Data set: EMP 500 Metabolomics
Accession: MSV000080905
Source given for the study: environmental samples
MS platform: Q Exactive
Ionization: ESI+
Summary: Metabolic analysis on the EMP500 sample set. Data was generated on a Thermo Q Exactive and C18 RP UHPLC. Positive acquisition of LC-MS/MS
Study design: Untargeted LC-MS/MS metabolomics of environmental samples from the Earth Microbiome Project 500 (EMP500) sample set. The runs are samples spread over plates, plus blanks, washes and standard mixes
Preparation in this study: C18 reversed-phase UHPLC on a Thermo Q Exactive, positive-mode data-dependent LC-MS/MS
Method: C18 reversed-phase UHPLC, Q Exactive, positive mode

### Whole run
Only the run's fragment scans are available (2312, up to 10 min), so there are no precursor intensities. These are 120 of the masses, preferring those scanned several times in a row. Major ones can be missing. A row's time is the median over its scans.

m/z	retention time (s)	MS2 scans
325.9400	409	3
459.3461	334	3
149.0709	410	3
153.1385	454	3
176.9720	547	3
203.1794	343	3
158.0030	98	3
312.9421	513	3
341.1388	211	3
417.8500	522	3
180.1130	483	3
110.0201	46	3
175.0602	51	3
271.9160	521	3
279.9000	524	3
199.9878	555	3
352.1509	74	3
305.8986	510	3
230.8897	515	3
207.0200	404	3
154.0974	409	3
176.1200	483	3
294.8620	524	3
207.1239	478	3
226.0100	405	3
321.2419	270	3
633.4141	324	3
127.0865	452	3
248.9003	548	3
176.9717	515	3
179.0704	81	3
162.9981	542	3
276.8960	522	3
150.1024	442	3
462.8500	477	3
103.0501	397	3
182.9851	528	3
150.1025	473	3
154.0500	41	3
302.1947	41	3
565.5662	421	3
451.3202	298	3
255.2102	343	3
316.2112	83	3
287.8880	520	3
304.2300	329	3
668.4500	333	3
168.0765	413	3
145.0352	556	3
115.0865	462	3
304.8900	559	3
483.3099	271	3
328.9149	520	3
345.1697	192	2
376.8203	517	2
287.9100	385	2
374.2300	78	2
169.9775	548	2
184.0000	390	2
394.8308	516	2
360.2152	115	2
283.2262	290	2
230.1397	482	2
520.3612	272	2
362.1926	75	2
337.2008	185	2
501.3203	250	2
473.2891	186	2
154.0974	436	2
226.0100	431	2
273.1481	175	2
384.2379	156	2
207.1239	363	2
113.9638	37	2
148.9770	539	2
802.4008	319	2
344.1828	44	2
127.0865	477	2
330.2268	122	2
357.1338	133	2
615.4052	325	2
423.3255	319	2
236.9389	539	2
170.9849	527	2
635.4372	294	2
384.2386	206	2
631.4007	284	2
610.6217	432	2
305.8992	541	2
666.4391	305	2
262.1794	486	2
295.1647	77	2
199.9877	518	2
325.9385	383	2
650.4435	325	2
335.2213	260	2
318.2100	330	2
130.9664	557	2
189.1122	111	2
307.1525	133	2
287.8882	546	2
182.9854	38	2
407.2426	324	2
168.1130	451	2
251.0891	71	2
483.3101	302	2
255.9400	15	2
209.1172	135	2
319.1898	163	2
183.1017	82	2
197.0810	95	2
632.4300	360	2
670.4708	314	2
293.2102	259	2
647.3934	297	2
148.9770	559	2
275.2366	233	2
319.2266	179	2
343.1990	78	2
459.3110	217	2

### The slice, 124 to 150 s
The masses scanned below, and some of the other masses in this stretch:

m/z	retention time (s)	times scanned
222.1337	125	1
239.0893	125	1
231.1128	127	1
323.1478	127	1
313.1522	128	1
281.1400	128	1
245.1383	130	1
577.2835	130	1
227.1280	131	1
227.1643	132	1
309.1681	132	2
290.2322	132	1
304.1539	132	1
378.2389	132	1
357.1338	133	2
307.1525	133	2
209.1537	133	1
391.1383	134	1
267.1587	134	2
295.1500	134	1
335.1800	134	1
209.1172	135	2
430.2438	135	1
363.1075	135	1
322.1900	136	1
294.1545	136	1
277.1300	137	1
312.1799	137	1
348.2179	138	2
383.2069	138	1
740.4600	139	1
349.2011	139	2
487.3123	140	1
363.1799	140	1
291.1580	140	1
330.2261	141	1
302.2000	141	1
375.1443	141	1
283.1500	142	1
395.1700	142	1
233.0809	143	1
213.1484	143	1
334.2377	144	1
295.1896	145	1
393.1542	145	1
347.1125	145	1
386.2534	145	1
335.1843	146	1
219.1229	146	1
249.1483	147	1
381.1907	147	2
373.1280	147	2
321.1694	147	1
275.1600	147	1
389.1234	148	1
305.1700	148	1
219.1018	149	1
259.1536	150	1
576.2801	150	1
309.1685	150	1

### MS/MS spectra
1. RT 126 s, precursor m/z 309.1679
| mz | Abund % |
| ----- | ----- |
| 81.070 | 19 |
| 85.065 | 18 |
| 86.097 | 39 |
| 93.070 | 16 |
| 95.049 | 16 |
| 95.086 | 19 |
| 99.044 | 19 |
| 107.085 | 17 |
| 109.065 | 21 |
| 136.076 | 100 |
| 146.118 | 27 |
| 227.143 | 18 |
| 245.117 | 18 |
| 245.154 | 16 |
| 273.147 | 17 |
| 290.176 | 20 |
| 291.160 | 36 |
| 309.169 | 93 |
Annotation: Losses from the precursor: 2 H2O to 273.147. Fragments with one fitting formula: 146.118 C7H16NO2+, 136.076 C8H10NO+, 107.085 C8H11+, 95.086 C7H11+, 93.070 C7H9+, 86.097 C5H12N+, 81.070 C6H9+. Often a marker: 136.076 (tyrosine immonium), 86.097 (leucine or isoleucine immonium); isomers are possible. No confident formula. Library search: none.

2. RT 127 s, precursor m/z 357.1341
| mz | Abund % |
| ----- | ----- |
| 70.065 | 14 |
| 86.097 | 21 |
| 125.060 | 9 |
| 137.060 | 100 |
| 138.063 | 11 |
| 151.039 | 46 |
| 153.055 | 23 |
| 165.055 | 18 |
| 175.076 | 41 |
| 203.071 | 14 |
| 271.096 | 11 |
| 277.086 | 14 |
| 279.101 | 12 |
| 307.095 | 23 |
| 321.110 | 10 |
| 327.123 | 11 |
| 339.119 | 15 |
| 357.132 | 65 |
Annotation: Losses from the precursor: CH2O to 327.123. Fragments with one fitting formula: 153.055 C8H9O3+, 86.097 C5H12N+, 70.065 C4H8N+. Often a marker: 86.097 (leucine or isoleucine immonium); isomers are possible. No confident formula. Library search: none.

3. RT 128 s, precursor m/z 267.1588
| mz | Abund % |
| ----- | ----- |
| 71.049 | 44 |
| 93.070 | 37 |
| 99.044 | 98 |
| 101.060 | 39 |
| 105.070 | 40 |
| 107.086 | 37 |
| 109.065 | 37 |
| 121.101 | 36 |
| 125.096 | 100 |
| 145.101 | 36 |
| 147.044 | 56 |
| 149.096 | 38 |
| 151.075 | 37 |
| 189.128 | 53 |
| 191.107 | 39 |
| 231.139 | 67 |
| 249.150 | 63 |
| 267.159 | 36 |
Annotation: Composition C15H23O4+; not identified further.
Peaks: 71.049 C4H7O+ loss of C11H16O3; 93.070 C7H9+ loss of C8H14O4; 99.044 C5H7O2+ loss of C10H16O2; 101.060 C5H9O2+ loss of C10H14O2; 105.070 C8H9+ loss of C7H14O4; 107.086 C8H11+ loss of C7H12O4; 109.065 C7H9O+ loss of C8H14O3; 125.096 C8H13O+ loss of C7H10O3; 149.096 C10H13O+ loss of C5H10O3; 151.075 C9H11O2+ loss of C6H12O2; 189.128 C13H17O+ loss of C2H6O3; 191.107 C12H15O2+ loss of C3H8O2; 231.139 C15H19O2+ loss of 2 H2O; 249.150 C15H21O3+ loss of H2O; 267.159 precursor

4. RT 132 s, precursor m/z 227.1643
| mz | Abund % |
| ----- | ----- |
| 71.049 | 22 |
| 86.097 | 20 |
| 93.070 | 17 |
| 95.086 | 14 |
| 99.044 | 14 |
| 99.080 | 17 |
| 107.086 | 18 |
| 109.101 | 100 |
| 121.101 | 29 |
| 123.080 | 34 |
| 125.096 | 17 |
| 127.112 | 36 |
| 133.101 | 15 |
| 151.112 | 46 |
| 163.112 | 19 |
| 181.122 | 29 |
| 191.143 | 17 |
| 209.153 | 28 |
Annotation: Losses from the precursor: H2O to 209.153, 2 H2O to 191.143, C2H6O to 181.122. Fragments with one fitting formula: 151.112 C10H15O+, 127.112 C8H15O+, 125.096 C8H13O+, 109.101 C8H13+, 107.086 C8H11+, 99.080 C6H11O+, 99.044 C5H7O2+, 95.086 C7H11+, 93.070 C7H9+, 71.049 C4H7O+. No confident formula. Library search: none.

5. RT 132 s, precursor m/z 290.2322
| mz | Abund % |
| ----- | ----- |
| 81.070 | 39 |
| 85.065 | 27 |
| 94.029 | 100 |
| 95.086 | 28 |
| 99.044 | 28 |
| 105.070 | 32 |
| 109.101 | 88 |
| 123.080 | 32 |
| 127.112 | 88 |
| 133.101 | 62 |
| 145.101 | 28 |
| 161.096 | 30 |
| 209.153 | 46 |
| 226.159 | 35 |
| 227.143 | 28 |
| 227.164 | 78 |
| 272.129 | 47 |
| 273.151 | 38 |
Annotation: Tentative composition C15H32NO4+.
Peaks: 81.070 C6H9+; 85.065 C5H9O+; 94.029 C5H4NO+; 95.086 C7H11+; 99.044 C5H7O2+; 105.070 C8H9+; 109.101 C8H13+; 123.080 C8H11O+; 127.112 C8H15O+ loss of C7H17NO3; 209.153 C13H21O2+; 227.164 C13H23O3+

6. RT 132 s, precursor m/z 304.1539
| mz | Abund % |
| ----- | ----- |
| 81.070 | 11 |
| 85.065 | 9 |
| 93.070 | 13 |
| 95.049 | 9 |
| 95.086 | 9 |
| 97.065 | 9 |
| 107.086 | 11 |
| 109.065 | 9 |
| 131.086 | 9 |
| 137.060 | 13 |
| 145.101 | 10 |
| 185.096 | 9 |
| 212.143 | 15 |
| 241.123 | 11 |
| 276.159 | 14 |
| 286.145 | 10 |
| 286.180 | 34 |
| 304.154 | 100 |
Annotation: Tentative composition C17H22NO4+. This scan alone may not settle the call.
Peaks: 81.070 C6H9+; 85.065 C5H9O+; 93.070 C7H9+; 95.049 C6H7O+; 95.086 C7H11+; 97.065 C6H9O+; 107.086 C8H11+ loss of C9H11NO4; 109.065 C7H9O+ loss of C10H13NO3; 137.060 C8H9O2+ loss of C9H13NO2; 185.096 C13H13O+ loss of C4H9NO3; 212.143 C15H18N+ loss of C2H4O4; 241.123 C16H17O2+ loss of CH5NO2; 276.159 C16H22NO3+ loss of CO; 286.145 C17H20NO3+ loss of H2O; 304.154 precursor

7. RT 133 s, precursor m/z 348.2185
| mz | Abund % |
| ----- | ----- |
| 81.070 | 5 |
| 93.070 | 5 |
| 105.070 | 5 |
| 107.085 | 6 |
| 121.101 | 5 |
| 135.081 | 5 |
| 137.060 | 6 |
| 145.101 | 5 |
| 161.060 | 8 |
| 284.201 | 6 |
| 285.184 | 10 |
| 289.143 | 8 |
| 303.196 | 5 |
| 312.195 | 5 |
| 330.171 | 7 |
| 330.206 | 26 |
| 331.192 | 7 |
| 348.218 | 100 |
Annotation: Tentative composition C20H30NO4+.
Peaks: 81.070 C6H9+; 93.070 C7H9+; 105.070 C8H9+; 107.085 C8H11+; 135.081 C9H11O+; 137.060 C8H9O2+; 161.060 C10H9O2+ loss of C10H21NO2; 284.201 C19H26NO+ loss of CH2O2 + H2O; 285.184 C19H25O2+ loss of CH5NO2; 289.143 C17H21O4+ loss of C3H9N; 303.196 C19H27O3+ loss of CH3NO; 312.195 C20H26NO2+ loss of 2 H2O; 330.206 C20H28NO3+ loss of H2O; 331.192 C20H27O4+ loss of NH3; 348.218 precursor

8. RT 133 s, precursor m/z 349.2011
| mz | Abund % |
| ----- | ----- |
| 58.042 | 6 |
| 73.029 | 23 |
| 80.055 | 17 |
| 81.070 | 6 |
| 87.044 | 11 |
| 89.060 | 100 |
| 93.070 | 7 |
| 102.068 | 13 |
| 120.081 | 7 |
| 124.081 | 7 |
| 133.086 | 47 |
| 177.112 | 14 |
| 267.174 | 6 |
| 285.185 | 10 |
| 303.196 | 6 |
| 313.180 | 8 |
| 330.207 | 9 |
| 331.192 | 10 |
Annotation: Ion C20H29O5+, likely [M+H]+ of C20H28O5; structure open.
Peaks: 73.029 C3H5O2+; 81.070 C6H9+; 87.044 C4H7O2+; 93.070 C7H9+; 267.174 C19H23O+; 285.185 C19H25O2+ loss of CH2O2 + H2O; 303.196 C19H27O3+ loss of CH2O2; 313.180 C20H25O3+ loss of 2 H2O; 331.192 C20H27O4+ loss of H2O

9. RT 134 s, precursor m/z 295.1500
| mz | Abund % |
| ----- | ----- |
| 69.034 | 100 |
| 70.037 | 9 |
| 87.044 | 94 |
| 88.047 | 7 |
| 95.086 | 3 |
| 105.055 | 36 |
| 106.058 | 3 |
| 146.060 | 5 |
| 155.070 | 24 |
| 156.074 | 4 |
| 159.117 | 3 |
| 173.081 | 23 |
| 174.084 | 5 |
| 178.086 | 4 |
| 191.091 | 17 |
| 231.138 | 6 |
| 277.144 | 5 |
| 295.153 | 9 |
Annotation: Tentative composition C11H23N2O7+. The call may need more than this one scan.
Peaks: 69.034 C4H5O+; 87.044 C4H7O2+; 105.055 C4H9O3+ loss of C7H14N2O4; 146.060 C9H8NO+; 155.070 C8H11O3+; 173.081 C8H13O4+ loss of C3H10N2O3; 178.086 C10H12NO2+; 191.091 C8H15O5+ loss of C3H8N2O2; 295.153 precursor

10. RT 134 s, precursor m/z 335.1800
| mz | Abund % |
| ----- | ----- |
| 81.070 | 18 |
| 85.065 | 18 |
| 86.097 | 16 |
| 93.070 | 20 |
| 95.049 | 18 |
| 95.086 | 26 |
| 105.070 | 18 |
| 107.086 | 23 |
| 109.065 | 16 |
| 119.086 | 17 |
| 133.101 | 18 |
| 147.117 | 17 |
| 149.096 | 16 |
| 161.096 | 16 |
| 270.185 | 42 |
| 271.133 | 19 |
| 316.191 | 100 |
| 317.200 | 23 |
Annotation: Fragments with one fitting formula: 119.086 C9H11+, 107.086 C8H11+, 105.070 C8H9+, 95.086 C7H11+, 93.070 C7H9+, 86.097 C5H12N+, 85.065 C5H9O+, 81.070 C6H9+. Often a marker: 86.097 (leucine or isoleucine immonium); isomers are possible. No confident formula. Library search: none.

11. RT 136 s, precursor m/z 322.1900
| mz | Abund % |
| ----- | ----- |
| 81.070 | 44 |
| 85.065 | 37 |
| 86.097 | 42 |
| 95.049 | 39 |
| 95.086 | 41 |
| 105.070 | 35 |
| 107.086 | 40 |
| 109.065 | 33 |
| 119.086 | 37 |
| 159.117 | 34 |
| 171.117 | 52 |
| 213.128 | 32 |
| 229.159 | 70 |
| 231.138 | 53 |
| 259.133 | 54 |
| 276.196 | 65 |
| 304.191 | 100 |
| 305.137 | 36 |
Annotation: Fragments with one fitting formula: 171.117 C13H15+, 119.086 C9H11+, 109.065 C7H9O+, 107.086 C8H11+, 105.070 C8H9+, 95.086 C7H11+, 95.049 C6H7O+, 86.097 C5H12N+, 85.065 C5H9O+, 81.070 C6H9+. Often a marker: 86.097 (leucine or isoleucine immonium); isomers are possible. No confident formula. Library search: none.

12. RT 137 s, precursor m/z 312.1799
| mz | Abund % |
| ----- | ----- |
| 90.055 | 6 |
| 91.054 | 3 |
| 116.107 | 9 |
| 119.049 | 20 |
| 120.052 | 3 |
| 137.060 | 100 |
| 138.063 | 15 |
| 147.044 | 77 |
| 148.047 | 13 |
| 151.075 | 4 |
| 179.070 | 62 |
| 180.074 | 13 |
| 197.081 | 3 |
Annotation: Tentative composition C16H26NO5+.
Peaks: 90.055 C3H8NO2+; 116.107 C6H14NO+ loss of C10H12O4; 119.049 C8H7O+ loss of C8H19NO4; 137.060 C8H9O2+ loss of C8H17NO3; 147.044 C9H7O2+; 179.070 C10H11O3+ loss of C6H15NO2

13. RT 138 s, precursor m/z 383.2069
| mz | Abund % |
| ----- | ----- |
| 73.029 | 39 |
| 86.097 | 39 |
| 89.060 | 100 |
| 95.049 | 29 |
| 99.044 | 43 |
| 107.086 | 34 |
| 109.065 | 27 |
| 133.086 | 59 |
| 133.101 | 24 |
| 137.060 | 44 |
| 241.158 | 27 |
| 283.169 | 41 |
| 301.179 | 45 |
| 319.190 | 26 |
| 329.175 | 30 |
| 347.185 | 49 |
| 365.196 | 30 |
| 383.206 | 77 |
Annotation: Losses from the precursor: H2O to 365.196, 2 H2O to 347.185, 3 H2O to 329.175, CH2O2 + H2O to 319.190. Fragments with one fitting formula: 109.065 C7H9O+, 107.086 C8H11+, 99.044 C5H7O2+, 95.049 C6H7O+, 89.060 C4H9O2+, 86.097 C5H12N+, 73.029 C3H5O2+. Often a marker: 89.060 (polyethylene glycol unit), 86.097 (leucine or isoleucine immonium); isomers are possible. No confident formula. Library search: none.

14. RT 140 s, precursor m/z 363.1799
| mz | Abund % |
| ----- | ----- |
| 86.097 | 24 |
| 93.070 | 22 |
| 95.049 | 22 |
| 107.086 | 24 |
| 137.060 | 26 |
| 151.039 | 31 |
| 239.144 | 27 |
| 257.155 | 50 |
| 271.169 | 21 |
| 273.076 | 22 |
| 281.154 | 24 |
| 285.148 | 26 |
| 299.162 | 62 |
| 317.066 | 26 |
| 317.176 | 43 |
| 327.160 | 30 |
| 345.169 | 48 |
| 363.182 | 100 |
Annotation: Losses from the precursor: H2O to 345.169, 2 H2O to 327.160. Fragments with one fitting formula: 107.086 C8H11+, 93.070 C7H9+, 86.097 C5H12N+. Often a marker: 86.097 (leucine or isoleucine immonium); isomers are possible. No confident formula. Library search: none.

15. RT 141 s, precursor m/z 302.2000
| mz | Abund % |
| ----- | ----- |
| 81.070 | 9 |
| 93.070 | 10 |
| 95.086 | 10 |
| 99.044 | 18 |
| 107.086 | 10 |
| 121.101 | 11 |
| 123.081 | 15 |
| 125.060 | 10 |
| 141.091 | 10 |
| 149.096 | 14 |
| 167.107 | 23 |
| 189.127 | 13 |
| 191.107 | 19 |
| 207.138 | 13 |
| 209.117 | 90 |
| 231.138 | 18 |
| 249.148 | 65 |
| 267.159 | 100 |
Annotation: Fragments with one fitting formula: 123.081 C8H11O+, 107.086 C8H11+, 95.086 C7H11+, 93.070 C7H9+, 81.070 C6H9+. No confident formula. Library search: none.

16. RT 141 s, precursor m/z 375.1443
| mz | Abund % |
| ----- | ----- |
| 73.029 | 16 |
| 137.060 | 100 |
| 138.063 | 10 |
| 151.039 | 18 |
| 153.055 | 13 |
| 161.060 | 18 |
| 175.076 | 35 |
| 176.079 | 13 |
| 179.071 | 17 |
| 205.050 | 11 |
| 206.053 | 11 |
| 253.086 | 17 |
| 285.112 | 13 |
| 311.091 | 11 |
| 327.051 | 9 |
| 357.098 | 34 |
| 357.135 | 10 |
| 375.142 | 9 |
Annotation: Ion C20H23O7+, likely [M+H]+ of C20H22O7; structure open.
Peaks: 73.029 C3H5O2+; 137.060 C8H9O2+; 151.039 C8H7O3+; 153.055 C8H9O3+; 161.060 C10H9O2+; 175.076 C11H11O2+; 179.071 C10H11O3+ loss of C10H12O4; 205.050 C11H9O4+ loss of C9H14O3; 253.086 C16H13O3+ loss of C4H10O4; 285.112 C17H17O4+ loss of C3H6O3; 311.091 C18H15O5+; 357.135 C20H21O6+ loss of H2O; 375.142 precursor

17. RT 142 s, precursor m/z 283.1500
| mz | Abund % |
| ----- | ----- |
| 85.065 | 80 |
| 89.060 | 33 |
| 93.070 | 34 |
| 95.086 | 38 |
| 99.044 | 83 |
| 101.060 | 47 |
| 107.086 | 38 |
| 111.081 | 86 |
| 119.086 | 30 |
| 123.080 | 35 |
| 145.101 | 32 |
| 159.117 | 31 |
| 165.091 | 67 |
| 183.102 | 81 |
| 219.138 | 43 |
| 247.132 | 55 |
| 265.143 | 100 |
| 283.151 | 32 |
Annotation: Fragments with one fitting formula: 119.086 C9H11+, 111.081 C7H11O+, 107.086 C8H11+, 101.060 C5H9O2+, 99.044 C5H7O2+, 95.086 C7H11+, 93.070 C7H9+, 89.060 C4H9O2+, 85.065 C5H9O+. Often a marker: 89.060 (polyethylene glycol unit); isomers are possible. No confident formula. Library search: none.

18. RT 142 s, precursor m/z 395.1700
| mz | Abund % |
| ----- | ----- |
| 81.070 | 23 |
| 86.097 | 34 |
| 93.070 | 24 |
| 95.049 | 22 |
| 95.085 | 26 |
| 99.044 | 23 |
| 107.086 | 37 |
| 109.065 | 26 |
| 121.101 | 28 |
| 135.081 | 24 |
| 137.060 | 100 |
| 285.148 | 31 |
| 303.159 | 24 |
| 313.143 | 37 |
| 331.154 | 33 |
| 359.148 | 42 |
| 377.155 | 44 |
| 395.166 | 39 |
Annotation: Losses from the precursor: 2 H2O to 359.148, CH2O2 + H2O to 331.154. Fragments with one fitting formula: 135.081 C9H11O+, 109.065 C7H9O+, 107.086 C8H11+, 99.044 C5H7O2+, 95.085 C7H11+, 95.049 C6H7O+, 93.070 C7H9+, 86.097 C5H12N+, 81.070 C6H9+. Often a marker: 86.097 (leucine or isoleucine immonium); isomers are possible. No confident formula. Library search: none.

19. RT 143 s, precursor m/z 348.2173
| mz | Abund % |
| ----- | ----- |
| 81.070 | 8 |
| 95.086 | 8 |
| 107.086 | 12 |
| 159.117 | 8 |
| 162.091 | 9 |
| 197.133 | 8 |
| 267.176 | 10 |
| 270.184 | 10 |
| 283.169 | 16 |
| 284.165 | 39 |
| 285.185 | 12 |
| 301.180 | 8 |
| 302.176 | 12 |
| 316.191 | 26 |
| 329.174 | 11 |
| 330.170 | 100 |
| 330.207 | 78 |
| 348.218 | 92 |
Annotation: Tentative composition C20H30NO4+.
Peaks: 81.070 C6H9+; 95.086 C7H11+; 107.086 C8H11+; 162.091 C10H12NO+ loss of C10H18O3; 197.133 C15H17+ loss of C5H13NO4; 270.184 C18H24NO+ loss of C2H6O3; 283.169 C19H23O2+; 284.165 C18H22NO2+; 285.185 C19H25O2+ loss of CH5NO2; 301.180 C19H25O3+ loss of CH5NO; 302.176 C18H24NO3+ loss of C2H6O; 316.191 C19H26NO3+ loss of CH4O; 330.207 C20H28NO3+ loss of H2O; 348.218 precursor

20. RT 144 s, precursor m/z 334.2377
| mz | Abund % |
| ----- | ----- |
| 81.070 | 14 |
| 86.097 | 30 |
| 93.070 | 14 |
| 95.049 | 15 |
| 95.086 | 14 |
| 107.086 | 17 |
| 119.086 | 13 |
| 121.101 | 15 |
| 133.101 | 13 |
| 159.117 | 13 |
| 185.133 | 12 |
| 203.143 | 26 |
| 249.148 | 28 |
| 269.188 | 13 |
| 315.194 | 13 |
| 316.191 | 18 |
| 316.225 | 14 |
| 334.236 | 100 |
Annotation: Composition C20H32NO3+; not identified further.
Peaks: 81.070 C6H9+; 93.070 C7H9+; 95.049 C6H7O+; 95.086 C7H11+; 107.086 C8H11+; 119.086 C9H11+; 185.133 C14H17+ loss of C6H15NO3; 203.143 C14H19O+ loss of C6H13NO2; 249.148 C15H21O3+ loss of C5H11N; 334.236 precursor

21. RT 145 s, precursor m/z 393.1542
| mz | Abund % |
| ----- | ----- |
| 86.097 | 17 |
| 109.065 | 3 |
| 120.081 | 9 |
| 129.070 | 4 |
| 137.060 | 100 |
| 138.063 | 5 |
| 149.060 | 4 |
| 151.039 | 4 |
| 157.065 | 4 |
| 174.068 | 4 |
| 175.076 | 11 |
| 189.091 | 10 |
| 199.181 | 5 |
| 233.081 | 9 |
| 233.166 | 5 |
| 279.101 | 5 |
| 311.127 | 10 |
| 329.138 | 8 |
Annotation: Fragments with one fitting formula: 120.081 C8H10N+, 86.097 C5H12N+. Often a marker: 86.097 (leucine or isoleucine immonium); isomers are possible. No confident formula. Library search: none.

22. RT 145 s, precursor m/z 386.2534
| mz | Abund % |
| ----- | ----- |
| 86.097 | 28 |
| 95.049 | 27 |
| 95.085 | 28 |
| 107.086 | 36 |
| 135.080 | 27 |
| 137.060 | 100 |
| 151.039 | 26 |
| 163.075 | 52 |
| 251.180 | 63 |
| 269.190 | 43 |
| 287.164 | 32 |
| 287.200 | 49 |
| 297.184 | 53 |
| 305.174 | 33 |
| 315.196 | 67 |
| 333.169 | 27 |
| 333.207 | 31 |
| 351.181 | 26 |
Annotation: Tentative composition C20H36NO6+.
Peaks: 95.049 C6H7O+; 95.085 C7H11+; 107.086 C8H11+; 135.080 C9H11O+; 137.060 C8H9O2+; 151.039 C8H7O3+; 163.075 C10H11O2+; 251.180 C19H23+; 269.190 C19H25O+; 287.164 C18H23O3+; 287.200 C19H27O2+; 297.184 C20H25O2+; 305.174 C18H25O4+; 315.196 C20H27O3+; 333.207 C20H29O4+ loss of 2 H2O + NH3

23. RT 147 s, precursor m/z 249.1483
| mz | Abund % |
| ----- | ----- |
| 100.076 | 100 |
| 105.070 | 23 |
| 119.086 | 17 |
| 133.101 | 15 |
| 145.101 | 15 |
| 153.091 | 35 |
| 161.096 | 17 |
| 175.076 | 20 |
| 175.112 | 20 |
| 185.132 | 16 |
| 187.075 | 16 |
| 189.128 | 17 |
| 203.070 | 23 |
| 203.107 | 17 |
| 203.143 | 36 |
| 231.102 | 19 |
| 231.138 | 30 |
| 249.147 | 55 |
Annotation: Ion C15H21O3+, likely [M+H]+ of C15H20O3; structure open.
Peaks: 105.070 C8H9+ loss of C7H12O3; 119.086 C9H11+ loss of C6H10O3; 153.091 C9H13O2+ loss of C6H8O; 161.096 C11H13O+ loss of C4H8O2; 175.076 C11H11O2+ loss of C4H10O; 175.112 C12H15O+ loss of C3H6O2; 185.132 C14H17+ loss of CH2O2 + H2O; 187.075 C12H11O2+; 189.128 C13H17O+ loss of C2H4O2; 203.107 C13H15O2+ loss of C2H6O; 203.143 C14H19O+ loss of CH2O2; 231.138 C15H19O2+ loss of H2O; 249.147 precursor
Ranked candidates for C15H20O3 [M+H]+: 9% parthenolide, C=C1C(=O)OC2C1CCC(C)=CCCC1(C)OC21; 3% Damsin, C=C1C(=O)OC2C1CCC(C)C1CCC(=O)C12C; 3% Terrecyclic Acid, C=C1C(=O)CC2C3CCC(C(=O)O)C12CC3(C)C; 85% none of these

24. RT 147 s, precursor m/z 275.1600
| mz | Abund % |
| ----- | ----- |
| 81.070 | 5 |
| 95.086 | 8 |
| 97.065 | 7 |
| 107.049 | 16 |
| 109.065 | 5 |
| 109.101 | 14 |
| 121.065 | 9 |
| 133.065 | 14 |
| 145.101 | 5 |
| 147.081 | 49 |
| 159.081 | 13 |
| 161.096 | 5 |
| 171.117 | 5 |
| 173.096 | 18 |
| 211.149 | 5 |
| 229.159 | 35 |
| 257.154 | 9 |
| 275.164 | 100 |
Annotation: Fragments with one fitting formula: 121.065 C8H9O+, 109.101 C8H13+, 109.065 C7H9O+, 107.049 C7H7O+, 97.065 C6H9O+, 95.086 C7H11+, 81.070 C6H9+. No confident formula. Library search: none.

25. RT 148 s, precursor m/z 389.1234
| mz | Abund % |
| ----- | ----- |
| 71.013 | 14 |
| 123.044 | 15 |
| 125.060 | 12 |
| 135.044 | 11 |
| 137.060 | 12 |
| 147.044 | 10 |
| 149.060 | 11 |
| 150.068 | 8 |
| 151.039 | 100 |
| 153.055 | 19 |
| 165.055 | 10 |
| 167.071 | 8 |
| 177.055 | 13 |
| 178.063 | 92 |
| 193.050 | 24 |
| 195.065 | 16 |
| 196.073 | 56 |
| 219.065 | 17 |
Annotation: Ion C20H21O8+, likely [M+H]+ of C20H20O8; structure open.
Peaks: 71.013 C3H3O2+; 123.044 C7H7O2+; 125.060 C7H9O2+; 135.044 C8H7O2+; 137.060 C8H9O2+; 147.044 C9H7O2+; 149.060 C9H9O2+; 151.039 C8H7O3+; 153.055 C8H9O3+; 165.055 C9H9O3+; 167.071 C9H11O3+; 177.055 C10H9O3+; 178.063 C10H10O3+•; 193.050 C10H9O4+ loss of C10H12O4; 195.065 C10H11O4+ loss of C10H10O4; 196.073 C10H12O4+•; 219.065 C12H11O4+ loss of C8H10O4
Ranked candidates for C20H20O8 [M+H]+: 27% COc1cc(C2Oc3cc(C=CC=O)cc(OC)c3OC2CO)cc(O)c1O; 73% none of these

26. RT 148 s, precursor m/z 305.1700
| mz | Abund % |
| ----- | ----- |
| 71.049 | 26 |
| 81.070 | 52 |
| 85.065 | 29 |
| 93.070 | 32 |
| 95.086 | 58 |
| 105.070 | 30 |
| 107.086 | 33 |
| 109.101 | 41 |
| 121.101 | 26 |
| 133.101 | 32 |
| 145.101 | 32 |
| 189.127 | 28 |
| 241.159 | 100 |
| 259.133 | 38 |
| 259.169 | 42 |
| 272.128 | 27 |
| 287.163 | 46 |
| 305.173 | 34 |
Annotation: Fragments with one fitting formula: 109.101 C8H13+, 107.086 C8H11+, 105.070 C8H9+, 95.086 C7H11+, 93.070 C7H9+, 85.065 C5H9O+, 81.070 C6H9+, 71.049 C4H7O+. No confident formula. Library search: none.

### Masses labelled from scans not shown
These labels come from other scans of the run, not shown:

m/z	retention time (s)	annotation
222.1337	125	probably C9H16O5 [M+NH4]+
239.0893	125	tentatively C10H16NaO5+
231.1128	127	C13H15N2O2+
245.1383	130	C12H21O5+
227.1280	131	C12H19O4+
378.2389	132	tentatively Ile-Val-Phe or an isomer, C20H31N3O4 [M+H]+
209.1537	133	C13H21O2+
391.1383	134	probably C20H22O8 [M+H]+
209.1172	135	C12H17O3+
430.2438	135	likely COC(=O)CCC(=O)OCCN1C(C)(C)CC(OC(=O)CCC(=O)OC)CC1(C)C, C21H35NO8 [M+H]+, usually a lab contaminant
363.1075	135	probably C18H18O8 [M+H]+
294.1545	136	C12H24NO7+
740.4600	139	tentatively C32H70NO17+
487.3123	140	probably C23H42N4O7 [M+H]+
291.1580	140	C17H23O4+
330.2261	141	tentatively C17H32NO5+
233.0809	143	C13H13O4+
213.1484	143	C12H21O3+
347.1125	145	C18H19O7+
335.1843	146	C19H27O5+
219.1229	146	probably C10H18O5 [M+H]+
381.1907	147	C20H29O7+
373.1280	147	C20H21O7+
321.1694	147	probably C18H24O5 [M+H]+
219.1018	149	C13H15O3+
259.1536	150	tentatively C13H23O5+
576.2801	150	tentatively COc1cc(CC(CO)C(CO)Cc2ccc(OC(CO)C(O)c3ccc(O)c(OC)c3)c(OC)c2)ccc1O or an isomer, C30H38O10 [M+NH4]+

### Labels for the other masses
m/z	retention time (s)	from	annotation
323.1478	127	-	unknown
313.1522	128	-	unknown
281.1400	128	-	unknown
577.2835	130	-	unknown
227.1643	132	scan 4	unknown
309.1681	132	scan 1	unknown
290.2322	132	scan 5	tentatively C15H32NO4+
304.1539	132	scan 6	tentatively C17H22NO4+
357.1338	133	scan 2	unknown
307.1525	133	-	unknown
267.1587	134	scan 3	C15H23O4+
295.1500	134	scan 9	tentatively C11H23N2O7+
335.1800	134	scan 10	unknown
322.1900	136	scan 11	unknown
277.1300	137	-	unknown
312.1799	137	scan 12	tentatively C16H26NO5+
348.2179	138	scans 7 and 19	tentatively C20H30NO4+
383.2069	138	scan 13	unknown
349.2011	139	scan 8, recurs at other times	probably C20H28O5 [M+H]+ (perhaps background, or a peak's tail)
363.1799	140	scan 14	unknown
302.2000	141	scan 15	unknown
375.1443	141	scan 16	probably C20H22O7 [M+H]+
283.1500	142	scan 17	unknown
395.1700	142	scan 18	unknown
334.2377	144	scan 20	C20H32NO3+
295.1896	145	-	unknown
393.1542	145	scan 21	unknown
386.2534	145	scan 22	tentatively C20H36NO6+
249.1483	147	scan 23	probably C15H20O3 [M+H]+
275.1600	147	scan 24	unknown
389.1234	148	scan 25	probably C20H20O8 [M+H]+
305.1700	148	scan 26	unknown
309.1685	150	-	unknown